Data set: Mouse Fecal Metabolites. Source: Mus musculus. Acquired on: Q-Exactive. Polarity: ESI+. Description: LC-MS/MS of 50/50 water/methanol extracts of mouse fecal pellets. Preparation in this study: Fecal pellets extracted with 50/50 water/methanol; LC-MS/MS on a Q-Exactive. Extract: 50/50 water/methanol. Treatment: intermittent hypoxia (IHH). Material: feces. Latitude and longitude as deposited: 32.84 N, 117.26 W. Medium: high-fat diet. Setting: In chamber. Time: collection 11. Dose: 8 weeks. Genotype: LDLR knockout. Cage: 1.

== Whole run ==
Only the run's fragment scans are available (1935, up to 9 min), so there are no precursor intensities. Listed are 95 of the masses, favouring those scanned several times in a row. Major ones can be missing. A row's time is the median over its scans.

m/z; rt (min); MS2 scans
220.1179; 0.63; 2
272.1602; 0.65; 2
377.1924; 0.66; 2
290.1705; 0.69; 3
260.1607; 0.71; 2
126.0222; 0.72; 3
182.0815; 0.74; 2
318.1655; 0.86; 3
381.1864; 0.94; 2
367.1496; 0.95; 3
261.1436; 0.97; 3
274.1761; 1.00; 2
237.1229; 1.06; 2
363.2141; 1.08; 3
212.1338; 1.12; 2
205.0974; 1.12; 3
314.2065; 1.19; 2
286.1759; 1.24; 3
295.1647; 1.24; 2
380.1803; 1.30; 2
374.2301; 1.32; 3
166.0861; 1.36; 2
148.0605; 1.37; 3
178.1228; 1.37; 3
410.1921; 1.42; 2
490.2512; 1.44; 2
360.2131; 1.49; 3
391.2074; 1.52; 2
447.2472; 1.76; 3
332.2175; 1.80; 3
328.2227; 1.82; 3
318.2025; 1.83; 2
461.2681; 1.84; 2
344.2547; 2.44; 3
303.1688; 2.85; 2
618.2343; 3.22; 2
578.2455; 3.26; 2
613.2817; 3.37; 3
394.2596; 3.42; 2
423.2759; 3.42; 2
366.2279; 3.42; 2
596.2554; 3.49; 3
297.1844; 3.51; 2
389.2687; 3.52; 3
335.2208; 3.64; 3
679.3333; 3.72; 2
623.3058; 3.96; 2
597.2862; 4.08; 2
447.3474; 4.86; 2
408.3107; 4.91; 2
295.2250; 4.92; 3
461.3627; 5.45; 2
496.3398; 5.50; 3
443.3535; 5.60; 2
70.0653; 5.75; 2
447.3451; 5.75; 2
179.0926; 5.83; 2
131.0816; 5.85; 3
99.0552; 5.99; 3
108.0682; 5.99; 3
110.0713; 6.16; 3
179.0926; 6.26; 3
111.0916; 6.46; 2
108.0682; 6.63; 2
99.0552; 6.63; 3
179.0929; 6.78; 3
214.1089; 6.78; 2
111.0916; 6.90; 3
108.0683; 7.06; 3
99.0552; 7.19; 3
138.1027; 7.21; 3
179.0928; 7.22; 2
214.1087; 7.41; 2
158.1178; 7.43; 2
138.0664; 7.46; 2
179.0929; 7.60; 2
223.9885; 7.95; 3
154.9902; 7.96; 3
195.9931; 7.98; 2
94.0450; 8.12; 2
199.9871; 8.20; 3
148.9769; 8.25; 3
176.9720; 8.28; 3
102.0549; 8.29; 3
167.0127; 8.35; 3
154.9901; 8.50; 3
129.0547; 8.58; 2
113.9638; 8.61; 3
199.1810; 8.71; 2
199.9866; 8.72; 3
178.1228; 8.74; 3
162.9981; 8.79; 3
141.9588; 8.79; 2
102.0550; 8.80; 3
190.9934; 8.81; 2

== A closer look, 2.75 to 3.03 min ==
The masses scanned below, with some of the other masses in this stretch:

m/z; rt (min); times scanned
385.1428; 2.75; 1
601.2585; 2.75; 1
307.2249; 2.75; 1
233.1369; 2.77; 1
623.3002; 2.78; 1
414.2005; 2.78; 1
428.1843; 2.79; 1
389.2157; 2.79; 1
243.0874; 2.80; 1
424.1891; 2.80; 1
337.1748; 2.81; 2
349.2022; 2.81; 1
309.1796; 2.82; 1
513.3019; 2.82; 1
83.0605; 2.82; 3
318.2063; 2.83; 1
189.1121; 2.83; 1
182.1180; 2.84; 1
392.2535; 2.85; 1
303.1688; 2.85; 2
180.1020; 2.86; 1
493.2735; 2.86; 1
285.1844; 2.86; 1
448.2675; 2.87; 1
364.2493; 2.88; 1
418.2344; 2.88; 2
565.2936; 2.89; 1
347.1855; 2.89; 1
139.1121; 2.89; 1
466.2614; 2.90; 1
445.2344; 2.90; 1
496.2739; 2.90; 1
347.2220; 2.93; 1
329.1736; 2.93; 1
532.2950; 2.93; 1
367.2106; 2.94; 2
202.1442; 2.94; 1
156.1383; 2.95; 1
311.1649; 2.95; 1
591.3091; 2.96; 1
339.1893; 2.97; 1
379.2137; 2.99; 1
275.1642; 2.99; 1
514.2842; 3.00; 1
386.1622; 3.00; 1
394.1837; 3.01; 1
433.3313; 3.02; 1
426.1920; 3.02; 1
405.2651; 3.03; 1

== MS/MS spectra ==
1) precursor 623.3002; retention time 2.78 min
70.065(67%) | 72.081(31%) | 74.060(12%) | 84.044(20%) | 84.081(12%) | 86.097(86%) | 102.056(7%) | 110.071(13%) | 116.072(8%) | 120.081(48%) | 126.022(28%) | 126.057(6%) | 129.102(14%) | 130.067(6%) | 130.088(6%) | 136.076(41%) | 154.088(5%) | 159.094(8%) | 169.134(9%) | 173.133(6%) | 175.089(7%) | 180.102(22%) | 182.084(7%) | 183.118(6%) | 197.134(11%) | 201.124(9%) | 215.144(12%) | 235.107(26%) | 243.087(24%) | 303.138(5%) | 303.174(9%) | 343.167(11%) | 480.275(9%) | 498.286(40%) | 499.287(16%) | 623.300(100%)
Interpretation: Small ions: 173.133 C13H17+, 120.081 C8H10N+, 102.056 C4H8NO2+, 86.097 C5H12N+, 84.081 C5H10N+, 84.044 C4H6NO+, 74.060 C3H8NO+, 72.081 C4H10N+, 70.065 C4H8N+. Often a marker: 120.081 (phenylalanine immonium), 86.097 (leucine or isoleucine immonium), 84.044 (glutamate or glutamine fragment); isomers are possible. No confident formula. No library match.

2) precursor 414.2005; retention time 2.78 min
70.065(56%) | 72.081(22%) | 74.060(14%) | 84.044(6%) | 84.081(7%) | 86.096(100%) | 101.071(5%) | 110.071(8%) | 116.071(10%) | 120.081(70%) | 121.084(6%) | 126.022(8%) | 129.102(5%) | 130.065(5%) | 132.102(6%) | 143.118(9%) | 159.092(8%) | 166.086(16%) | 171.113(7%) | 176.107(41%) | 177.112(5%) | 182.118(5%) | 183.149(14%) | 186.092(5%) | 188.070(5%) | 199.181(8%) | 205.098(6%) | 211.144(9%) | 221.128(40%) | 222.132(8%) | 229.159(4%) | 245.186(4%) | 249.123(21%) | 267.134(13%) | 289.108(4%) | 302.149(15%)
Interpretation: [M+H]+ of C22H27N3O5; a weak lead is Phe-Thr-Phe, CC(O)C(NC(=O)C(N)Cc1ccccc1)C(=O)NC(Cc1ccccc1)C(=O)O or something close to it. (p = 0.52). Likely class: Polypeptides.
Possible structures for C22H27N3O5 [M+H]+ (probability):
- Phe-Thr-Phe, CC(O)C(NC(=O)C(N)Cc1ccccc1)C(=O)NC(Cc1ccccc1)C(=O)O (0.11)
- Thr-Phe-Phe, CC(O)C(N)C(=O)NC(Cc1ccccc1)C(=O)NC(Cc1ccccc1)C(=O)O (0.03)
- not listed (0.86)
Annotated peaks:
- 70.065 C4H8N+
- 72.081 C4H10N+
- 74.060 C3H8NO+
- 84.044 C4H6NO+
- 84.081 C5H10N+
- 86.096 C5H12N+
- 101.071 C4H9N2O+
- 110.071 C5H8N3+
- 116.071 C5H10NO2+
- 120.081 C8H10N+
- 129.102 C6H13N2O+
- 130.065 C9H8N+
- 132.102 C6H14NO2+
- 143.118 C7H15N2O+
- 159.092 C10H11N2+
- 166.086 C9H12NO2+
- 171.113 C8H15N2O2+
- 176.107 C11H14NO+
- 182.118 C10H16NO2+
- 183.149 C10H19N2O+
- 186.092 C12H12NO+
- 188.070 C11H10NO2+
- 205.098 C11H13N2O2+
- 211.144 C11H19N2O2+
- 221.128 C12H17N2O2+
- 229.159 C16H21O+
- 249.123 C13H17N2O3+
- 267.134 C13H19N2O4+
- 289.108 C16H17O5+
- 302.149 C16H20N3O3+

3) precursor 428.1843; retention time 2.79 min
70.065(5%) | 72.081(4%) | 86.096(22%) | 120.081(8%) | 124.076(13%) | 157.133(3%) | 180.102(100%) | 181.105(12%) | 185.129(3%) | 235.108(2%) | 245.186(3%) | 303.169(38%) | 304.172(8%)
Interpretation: Small ions: 120.081 C8H10N+, 86.096 C5H12N+, 70.065 C4H8N+. Often a marker: 86.096 (leucine or isoleucine immonium); isomers are possible. Tentative formulas, best first: C19H30N3O6S+, score 0.14. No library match.

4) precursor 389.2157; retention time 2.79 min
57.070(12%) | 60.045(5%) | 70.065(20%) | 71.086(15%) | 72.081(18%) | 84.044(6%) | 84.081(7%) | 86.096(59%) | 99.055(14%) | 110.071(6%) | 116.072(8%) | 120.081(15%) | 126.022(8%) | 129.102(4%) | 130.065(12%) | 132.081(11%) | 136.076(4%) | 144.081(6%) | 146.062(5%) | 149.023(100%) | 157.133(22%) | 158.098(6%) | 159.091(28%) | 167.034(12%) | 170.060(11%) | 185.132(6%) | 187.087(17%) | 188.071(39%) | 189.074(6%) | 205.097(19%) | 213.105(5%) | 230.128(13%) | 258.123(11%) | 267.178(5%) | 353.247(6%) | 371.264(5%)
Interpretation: [M+H]+ of C20H28N4O4; a weak lead is CCC(C)C(NC(=O)C(Cc1c[nH]c2ccccc12)NC(=O)C(C)N)C(=O)O or something close to it. This scan alone may not settle the call. (p = 0.50).
Annotated peaks:
- 57.070 C4H9+
- 60.045 C2H6NO+
- 70.065 C4H8N+
- 71.086 C5H11+
- 72.081 C4H10N+
- 84.044 C4H6NO+
- 84.081 C5H10N+
- 86.096 C5H12N+
- 99.055 C4H7N2O+
- 110.071 C5H8N3+
- 120.081 C8H10N+
- 129.102 C6H13N2O+
- 130.065 C9H8N+
- 132.081 C9H10N+
- 136.076 C8H10NO+
- 144.081 C10H10N+
- 149.023 C8H5O3+
- 157.133 C8H17N2O+
- 159.091 C10H11N2+
- 167.034 C8H7O4+
- 170.060 C11H8NO+
- 185.132 C14H17+
- 187.087 C11H11N2O+
- 188.071 C11H10NO2+
- 205.097 C11H13N2O2+
- 230.128 C13H16N3O+
- 258.123 C14H16N3O2+

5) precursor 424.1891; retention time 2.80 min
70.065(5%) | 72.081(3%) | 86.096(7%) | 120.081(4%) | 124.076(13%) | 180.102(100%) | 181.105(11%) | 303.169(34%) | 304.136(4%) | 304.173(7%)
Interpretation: Small ions: 86.096 C5H12N+, 70.065 C4H8N+. Tentative formulas, best first: C20H30N3O5S+, score 0.21. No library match.

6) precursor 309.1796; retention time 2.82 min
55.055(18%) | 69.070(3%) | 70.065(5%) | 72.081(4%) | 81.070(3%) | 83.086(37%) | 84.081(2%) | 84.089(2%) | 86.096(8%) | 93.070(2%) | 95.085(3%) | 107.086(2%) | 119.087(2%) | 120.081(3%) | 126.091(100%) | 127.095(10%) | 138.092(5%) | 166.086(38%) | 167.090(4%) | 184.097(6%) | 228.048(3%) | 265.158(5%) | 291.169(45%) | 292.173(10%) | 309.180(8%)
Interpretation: Best ion formula, uncertain: C19H26NaO2+. This ion alone may not settle the call. Much of the strong signal is not assigned to this ion.

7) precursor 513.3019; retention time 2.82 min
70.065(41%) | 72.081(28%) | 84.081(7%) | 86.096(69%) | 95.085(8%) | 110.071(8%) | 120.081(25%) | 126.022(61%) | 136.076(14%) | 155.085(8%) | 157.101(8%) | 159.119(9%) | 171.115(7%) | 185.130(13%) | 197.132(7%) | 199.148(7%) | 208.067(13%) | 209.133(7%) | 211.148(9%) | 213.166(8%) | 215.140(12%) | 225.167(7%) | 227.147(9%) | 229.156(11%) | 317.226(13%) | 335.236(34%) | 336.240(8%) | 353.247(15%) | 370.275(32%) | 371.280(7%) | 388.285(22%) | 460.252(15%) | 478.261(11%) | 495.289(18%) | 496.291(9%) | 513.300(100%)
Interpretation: Best ion formula, uncertain: C26H45N2O6S+. (p = 0.56).
Annotated peaks:
- 70.065 C4H8N+
- 72.081 C4H10N+
- 84.081 C5H10N+
- 86.096 C5H12N+
- 95.085 C7H11+
- 120.081 C8H10N+
- 126.022 C2H8NO3S+
- 136.076 C8H10NO+
- 155.085 C12H11+
- 157.101 C12H13+
- 197.132 C15H17+
- 199.148 C15H19+
- 208.067 C10H12N2OS+•
- 211.148 C16H19+
- 215.140 C10H19N2O3+
- 225.167 C14H25S+
- 227.147 C13H23OS+
- 229.156 C11H21N2O3+
- 388.285 C24H38NO3+
- 460.252 C26H38NO4S+ loss of 2 H2O + NH3
- 478.261 C26H40NO5S+ loss of H2O + NH3
- 495.289 C26H43N2O5S+ loss of H2O
- 513.300 C26H45N2O6S+ precursor

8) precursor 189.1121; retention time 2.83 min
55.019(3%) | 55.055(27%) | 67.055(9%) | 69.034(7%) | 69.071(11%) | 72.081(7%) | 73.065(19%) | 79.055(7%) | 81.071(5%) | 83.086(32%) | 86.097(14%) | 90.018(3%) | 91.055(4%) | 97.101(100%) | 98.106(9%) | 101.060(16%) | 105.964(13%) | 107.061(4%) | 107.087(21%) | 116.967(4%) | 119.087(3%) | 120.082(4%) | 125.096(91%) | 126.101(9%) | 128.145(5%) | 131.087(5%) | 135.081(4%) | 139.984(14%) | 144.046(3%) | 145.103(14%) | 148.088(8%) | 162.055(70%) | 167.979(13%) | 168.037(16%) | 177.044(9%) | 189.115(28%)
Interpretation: Losses from the precursor: CH2O2 + H2O to 125.096. Small ions: 97.101 C7H13+, 86.097 C5H12N+, 83.086 C6H11+, 81.071 C6H9+, 72.081 C4H10N+, 69.071 C5H9+, 69.034 C4H5O+, 67.055 C5H7+, 55.055 C4H7+. No confident formula. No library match.

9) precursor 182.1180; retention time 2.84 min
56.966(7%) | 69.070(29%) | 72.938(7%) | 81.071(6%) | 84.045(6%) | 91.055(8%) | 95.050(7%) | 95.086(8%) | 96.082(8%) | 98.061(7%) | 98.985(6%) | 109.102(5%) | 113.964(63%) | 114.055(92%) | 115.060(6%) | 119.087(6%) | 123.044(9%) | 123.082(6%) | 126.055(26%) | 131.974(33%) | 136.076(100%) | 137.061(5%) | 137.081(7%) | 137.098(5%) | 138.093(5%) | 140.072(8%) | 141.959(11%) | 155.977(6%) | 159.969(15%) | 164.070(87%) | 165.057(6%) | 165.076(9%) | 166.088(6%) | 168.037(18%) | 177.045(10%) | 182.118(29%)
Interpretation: C10H16NO2+; most likely C10H15NO2 as [M+H]+. No structure assigned. (p = 0.88).
Annotated peaks:
- 69.070 C5H9+
- 81.071 C6H9+
- 84.045 C4H6NO+ loss of C6H10O
- 91.055 C7H7+ loss of C3H9NO2
- 95.050 C6H7O+ loss of C4H9NO
- 95.086 C7H11+ loss of C3H5NO2
- 96.082 C6H10N+ loss of C4H6O2
- 98.061 C5H8NO+ loss of C5H8O
- 109.102 C8H13+ loss of C2H3NO2
- 114.055 C5H8NO2+ loss of C5H8
- 123.044 C7H7O2+ loss of C3H9N
- 123.082 C8H11O+ loss of C2H5NO
- 126.055 C6H8NO2+ loss of C4H8
- 136.076 C8H10NO+ loss of C2H6O
- 182.118 C10H16NO2+ precursor

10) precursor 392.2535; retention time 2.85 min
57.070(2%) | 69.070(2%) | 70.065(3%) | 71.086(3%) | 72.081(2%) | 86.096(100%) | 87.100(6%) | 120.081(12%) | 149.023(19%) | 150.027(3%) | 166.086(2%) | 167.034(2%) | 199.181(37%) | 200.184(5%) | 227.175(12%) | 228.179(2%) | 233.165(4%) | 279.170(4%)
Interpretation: [M+H]+ of C21H33N3O4; a weak lead is Leu-Leu-Phe, CC(C)CC(N)C(=O)NC(CC(C)C)C(=O)NC(Cc1ccccc1)C(=O)O or something close to it. (p = 0.52). Likely class: Polypeptides.
Possible structures for C21H33N3O4 [M+H]+ (probability):
- Leu-Leu-Phe, CC(C)CC(N)C(=O)NC(CC(C)C)C(=O)NC(Cc1ccccc1)C(=O)O (0.23)
- Leu-Ile-Phe, CCC(C)C(NC(=O)C(N)CC(C)C)C(=O)NC(Cc1ccccc1)C(=O)O (0.10)
- Ile-Leu-Phe, CCC(C)C(N)C(=O)NC(CC(C)C)C(=O)NC(Cc1ccccc1)C(=O)O (0.06)
- Ile-Ile-Phe, CCC(C)C(N)C(=O)NC(C(=O)NC(Cc1ccccc1)C(=O)O)C(C)CC (0.06)
- not listed (0.55)
Annotated peaks:
- 86.096 C5H12N+
- 120.081 C8H10N+
- 149.023 C8H5O3+
- 199.181 C11H23N2O+
- 227.175 C12H23N2O2+
- 233.165 C14H21N2O+

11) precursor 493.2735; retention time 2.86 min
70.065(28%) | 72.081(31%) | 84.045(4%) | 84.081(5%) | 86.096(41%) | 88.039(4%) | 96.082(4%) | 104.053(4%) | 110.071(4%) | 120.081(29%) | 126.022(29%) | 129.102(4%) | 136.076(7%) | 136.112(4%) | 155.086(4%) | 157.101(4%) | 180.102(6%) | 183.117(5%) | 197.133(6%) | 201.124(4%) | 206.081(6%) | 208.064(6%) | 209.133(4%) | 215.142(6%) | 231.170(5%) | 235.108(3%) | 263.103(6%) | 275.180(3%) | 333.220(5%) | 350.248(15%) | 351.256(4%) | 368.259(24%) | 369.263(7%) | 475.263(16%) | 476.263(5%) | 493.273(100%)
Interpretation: Losses from the precursor: H2O to 475.263. Tentative formulas, best first: C26H41N2O5S+, score 0.56. The first would be C26H40N2O5S as [M+H]+. Assuming C26H41N2O5S+: fragment formulas: 475.263 C26H39N2O4S+, 368.259 C24H34NO2+, 350.248 C24H32NO+, 275.180 C13H27N2O2S+, 263.103 C13H15N2O4+, 235.108 C12H15N2O3+, 231.170 C11H23N2O3+, 215.142 C15H19O+, 208.064 C7H14NO4S+, 206.081 C11H12NO3+, 201.124 C9H17N2O3+, 197.133 C15H17+, 183.117 C14H15+, 180.102 C10H14NO2+, 157.101 C12H13+, 155.086 C12H11+, 136.112 C9H14N+, 136.076 C8H10NO+, 129.102 C6H13N2O+, 126.022 C2H8NO3S+, 120.081 C8H10N+, 104.053 C4H10NS+, 96.082 C6H10N+, 88.039 C3H6NO2+, 86.096 C5H12N+, 84.081 C5H10N+, 84.045 C4H6NO+, 72.081 C4H10N+, 70.065 C4H8N+. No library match.

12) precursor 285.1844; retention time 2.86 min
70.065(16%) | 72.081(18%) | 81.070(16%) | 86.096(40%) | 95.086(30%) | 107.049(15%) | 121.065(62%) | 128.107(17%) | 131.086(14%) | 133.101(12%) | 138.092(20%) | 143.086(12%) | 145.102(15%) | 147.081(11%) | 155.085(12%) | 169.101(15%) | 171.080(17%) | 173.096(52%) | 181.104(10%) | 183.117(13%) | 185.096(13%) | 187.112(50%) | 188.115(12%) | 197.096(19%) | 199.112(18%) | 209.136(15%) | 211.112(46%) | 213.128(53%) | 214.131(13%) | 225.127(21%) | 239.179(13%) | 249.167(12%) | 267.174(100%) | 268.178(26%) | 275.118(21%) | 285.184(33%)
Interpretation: Losses from the precursor: H2O to 267.174, CH2O2 to 239.179. Small ions: 169.101 C13H13+, 155.085 C12H11+, 145.102 C11H13+, 143.086 C11H11+, 133.101 C10H13+, 131.086 C10H11+, 95.086 C7H11+, 86.096 C5H12N+, 81.070 C6H9+, 72.081 C4H10N+, 70.065 C4H8N+. Often a marker: 86.096 (leucine or isoleucine immonium), 70.065 (proline immonium); isomers are possible. No confident formula. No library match.

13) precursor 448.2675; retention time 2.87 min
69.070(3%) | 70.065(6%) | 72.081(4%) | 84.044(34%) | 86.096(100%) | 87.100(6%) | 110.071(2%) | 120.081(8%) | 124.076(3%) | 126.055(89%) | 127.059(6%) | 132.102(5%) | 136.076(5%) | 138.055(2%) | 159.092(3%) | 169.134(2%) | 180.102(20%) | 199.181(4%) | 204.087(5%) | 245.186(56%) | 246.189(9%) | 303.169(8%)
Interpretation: Small ions: 120.081 C8H10N+, 86.096 C5H12N+, 84.044 C4H6NO+, 70.065 C4H8N+. Often a marker: 86.096 (leucine or isoleucine immonium), 84.044 (glutamate or glutamine fragment); isomers are possible. No confident formula. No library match.

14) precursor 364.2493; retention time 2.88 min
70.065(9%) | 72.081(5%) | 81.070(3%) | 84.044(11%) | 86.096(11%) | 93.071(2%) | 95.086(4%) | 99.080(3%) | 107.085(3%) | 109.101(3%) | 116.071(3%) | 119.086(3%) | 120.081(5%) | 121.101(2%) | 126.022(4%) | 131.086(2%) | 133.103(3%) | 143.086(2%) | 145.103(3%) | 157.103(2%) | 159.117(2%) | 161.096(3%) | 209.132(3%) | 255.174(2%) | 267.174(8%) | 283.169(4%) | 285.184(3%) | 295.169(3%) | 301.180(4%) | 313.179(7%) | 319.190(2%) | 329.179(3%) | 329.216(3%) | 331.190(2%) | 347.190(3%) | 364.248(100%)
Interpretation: Small ions: 159.117 C12H15+, 143.086 C11H11+, 131.086 C10H11+, 121.101 C9H13+, 120.081 C8H10N+, 119.086 C9H11+, 116.071 C5H10NO2+, 109.101 C8H13+, 107.085 C8H11+, 95.086 C7H11+, 93.071 C7H9+, 86.096 C5H12N+, 84.044 C4H6NO+, 81.070 C6H9+, 72.081 C4H10N+, 70.065 C4H8N+. Often a marker: 120.081 (phenylalanine immonium), 86.096 (leucine or isoleucine immonium), 84.044 (glutamate or glutamine fragment); isomers are possible. Tentative formulas, best first: C21H34NO4+, score 0.13. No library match.

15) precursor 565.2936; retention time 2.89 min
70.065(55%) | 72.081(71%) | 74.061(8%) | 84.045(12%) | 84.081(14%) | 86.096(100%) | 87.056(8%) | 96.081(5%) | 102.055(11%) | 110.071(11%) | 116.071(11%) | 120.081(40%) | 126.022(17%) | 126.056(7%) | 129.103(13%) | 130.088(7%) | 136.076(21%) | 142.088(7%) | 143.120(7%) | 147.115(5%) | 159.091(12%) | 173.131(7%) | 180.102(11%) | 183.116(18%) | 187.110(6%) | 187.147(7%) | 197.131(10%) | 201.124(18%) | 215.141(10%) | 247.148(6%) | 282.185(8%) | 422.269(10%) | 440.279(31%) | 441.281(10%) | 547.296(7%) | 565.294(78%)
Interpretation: Small ions: 159.091 C10H11N2+, 120.081 C8H10N+, 116.071 C5H10NO2+, 102.055 C4H8NO2+, 96.081 C6H10N+, 87.056 C3H7N2O+, 86.096 C5H12N+, 84.081 C5H10N+, 84.045 C4H6NO+, 74.061 C3H8NO+, 72.081 C4H10N+, 70.065 C4H8N+. Often a marker: 120.081 (phenylalanine immonium), 86.096 (leucine or isoleucine immonium), 70.065 (proline immonium); isomers are possible. No confident formula. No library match.

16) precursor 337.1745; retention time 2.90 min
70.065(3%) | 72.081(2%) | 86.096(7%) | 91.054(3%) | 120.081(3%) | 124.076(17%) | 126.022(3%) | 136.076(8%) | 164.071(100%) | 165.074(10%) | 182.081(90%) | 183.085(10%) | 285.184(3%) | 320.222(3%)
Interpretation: C17H25N2O5+; most likely C17H24N2O5 as [M+H]+. No structure assigned. This scan alone may not settle the call. (p = 0.78).
Annotated peaks:
- 86.096 C5H12N+
- 124.076 C7H10NO+
- 136.076 C8H10NO+
- 164.071 C9H10NO2+
- 182.081 C9H12NO3+

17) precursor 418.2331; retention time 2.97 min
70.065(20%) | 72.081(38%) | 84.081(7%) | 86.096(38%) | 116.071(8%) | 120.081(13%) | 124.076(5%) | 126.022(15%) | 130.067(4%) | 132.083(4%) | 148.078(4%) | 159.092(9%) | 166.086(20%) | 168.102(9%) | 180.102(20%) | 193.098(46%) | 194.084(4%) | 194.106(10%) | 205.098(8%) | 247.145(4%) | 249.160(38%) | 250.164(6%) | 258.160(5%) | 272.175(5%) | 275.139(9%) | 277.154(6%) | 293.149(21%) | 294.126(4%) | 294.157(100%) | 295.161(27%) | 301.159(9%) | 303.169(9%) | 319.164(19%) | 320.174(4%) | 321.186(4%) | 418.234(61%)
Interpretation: Small ions: 120.081 C8H10N+, 116.071 C5H10NO2+, 86.096 C5H12N+, 84.081 C5H10N+, 72.081 C4H10N+, 70.065 C4H8N+. Often a marker: 86.096 (leucine or isoleucine immonium), 70.065 (proline immonium); isomers are possible. Tentative formulas, best first: C22H32N3O5+, score 0.14. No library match.

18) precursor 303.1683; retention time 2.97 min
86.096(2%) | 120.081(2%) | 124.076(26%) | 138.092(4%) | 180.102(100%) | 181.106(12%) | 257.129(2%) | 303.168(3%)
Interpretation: Best ion formula, uncertain: C17H23N2O3+. (p = 0.53).
Annotated peaks:
- 124.076 C7H10NO+
- 180.102 C10H14NO2+
- 303.168 C17H23N2O3+ precursor

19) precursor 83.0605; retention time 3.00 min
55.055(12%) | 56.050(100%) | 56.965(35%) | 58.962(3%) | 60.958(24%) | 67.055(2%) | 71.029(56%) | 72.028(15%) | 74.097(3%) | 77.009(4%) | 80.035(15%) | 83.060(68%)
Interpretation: The ion is C4H7N2+. This scan alone may not settle the call.

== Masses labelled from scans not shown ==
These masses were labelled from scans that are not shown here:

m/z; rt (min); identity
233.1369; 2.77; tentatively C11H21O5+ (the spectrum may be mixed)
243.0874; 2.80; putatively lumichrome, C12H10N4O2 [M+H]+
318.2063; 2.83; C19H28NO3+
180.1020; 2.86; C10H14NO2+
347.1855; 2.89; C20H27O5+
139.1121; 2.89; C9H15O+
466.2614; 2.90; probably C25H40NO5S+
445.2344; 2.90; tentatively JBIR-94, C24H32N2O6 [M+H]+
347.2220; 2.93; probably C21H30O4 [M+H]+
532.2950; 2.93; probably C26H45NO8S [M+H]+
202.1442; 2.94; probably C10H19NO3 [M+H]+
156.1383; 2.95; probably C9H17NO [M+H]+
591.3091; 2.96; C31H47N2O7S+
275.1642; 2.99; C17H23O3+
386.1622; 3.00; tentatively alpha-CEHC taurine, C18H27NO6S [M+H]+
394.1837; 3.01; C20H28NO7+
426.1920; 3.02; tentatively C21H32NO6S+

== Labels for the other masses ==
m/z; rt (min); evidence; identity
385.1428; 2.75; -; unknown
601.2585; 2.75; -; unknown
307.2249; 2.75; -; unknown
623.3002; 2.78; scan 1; unknown
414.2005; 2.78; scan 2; tentatively Phe-Thr-Phe or an isomer, C22H27N3O5 [M+H]+
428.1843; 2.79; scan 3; unknown
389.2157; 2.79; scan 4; tentatively CCC(C)C(NC(=O)C(Cc1c[nH]c2ccccc12)NC(=O)C(C)N)C(=O)O or an isomer, C20H28N4O4 [M+H]+
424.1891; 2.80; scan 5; unknown
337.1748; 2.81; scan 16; probably C17H24N2O5 [M+H]+
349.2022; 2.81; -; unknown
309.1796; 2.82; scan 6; tentatively C19H26NaO2+ (the spectrum may be mixed)
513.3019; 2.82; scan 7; tentatively C26H45N2O6S+
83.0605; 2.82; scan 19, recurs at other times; probably C4H7N2+ (perhaps background, or a peak's tail)
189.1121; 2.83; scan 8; unknown
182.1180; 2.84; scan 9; probably C10H15NO2 [M+H]+
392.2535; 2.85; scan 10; tentatively Leu-Leu-Phe or an isomer, C21H33N3O4 [M+H]+
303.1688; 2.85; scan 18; tentatively C17H23N2O3+
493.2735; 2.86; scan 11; unknown
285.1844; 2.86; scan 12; unknown
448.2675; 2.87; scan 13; unknown
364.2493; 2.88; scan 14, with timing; probably [M+NH4]+ of the molecule that gives 347.2220 (C21H30O4)
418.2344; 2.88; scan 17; unknown
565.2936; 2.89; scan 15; unknown
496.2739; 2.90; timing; probably [M+H-2H2O]+ of the molecule that gives 532.2950 (C26H45NO8S)
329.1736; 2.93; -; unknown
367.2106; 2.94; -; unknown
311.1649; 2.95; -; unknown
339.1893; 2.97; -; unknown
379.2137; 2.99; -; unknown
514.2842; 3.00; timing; probably [M+H-H2O]+ of the molecule that gives 532.2950 (C26H45NO8S)
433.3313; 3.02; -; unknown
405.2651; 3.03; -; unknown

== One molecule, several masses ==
- At 2.93 min, 2 masses probably come from one molecule, C21H30O4: 347.2220 [M+H]+ and 364.2493 [M+NH4]+.
- At 2.93 min, 3 masses probably come from one molecule, C26H45NO8S: 532.2950 [M+H]+, 514.2842 [M+H-H2O]+ and 496.2739 [M+H-2H2O]+.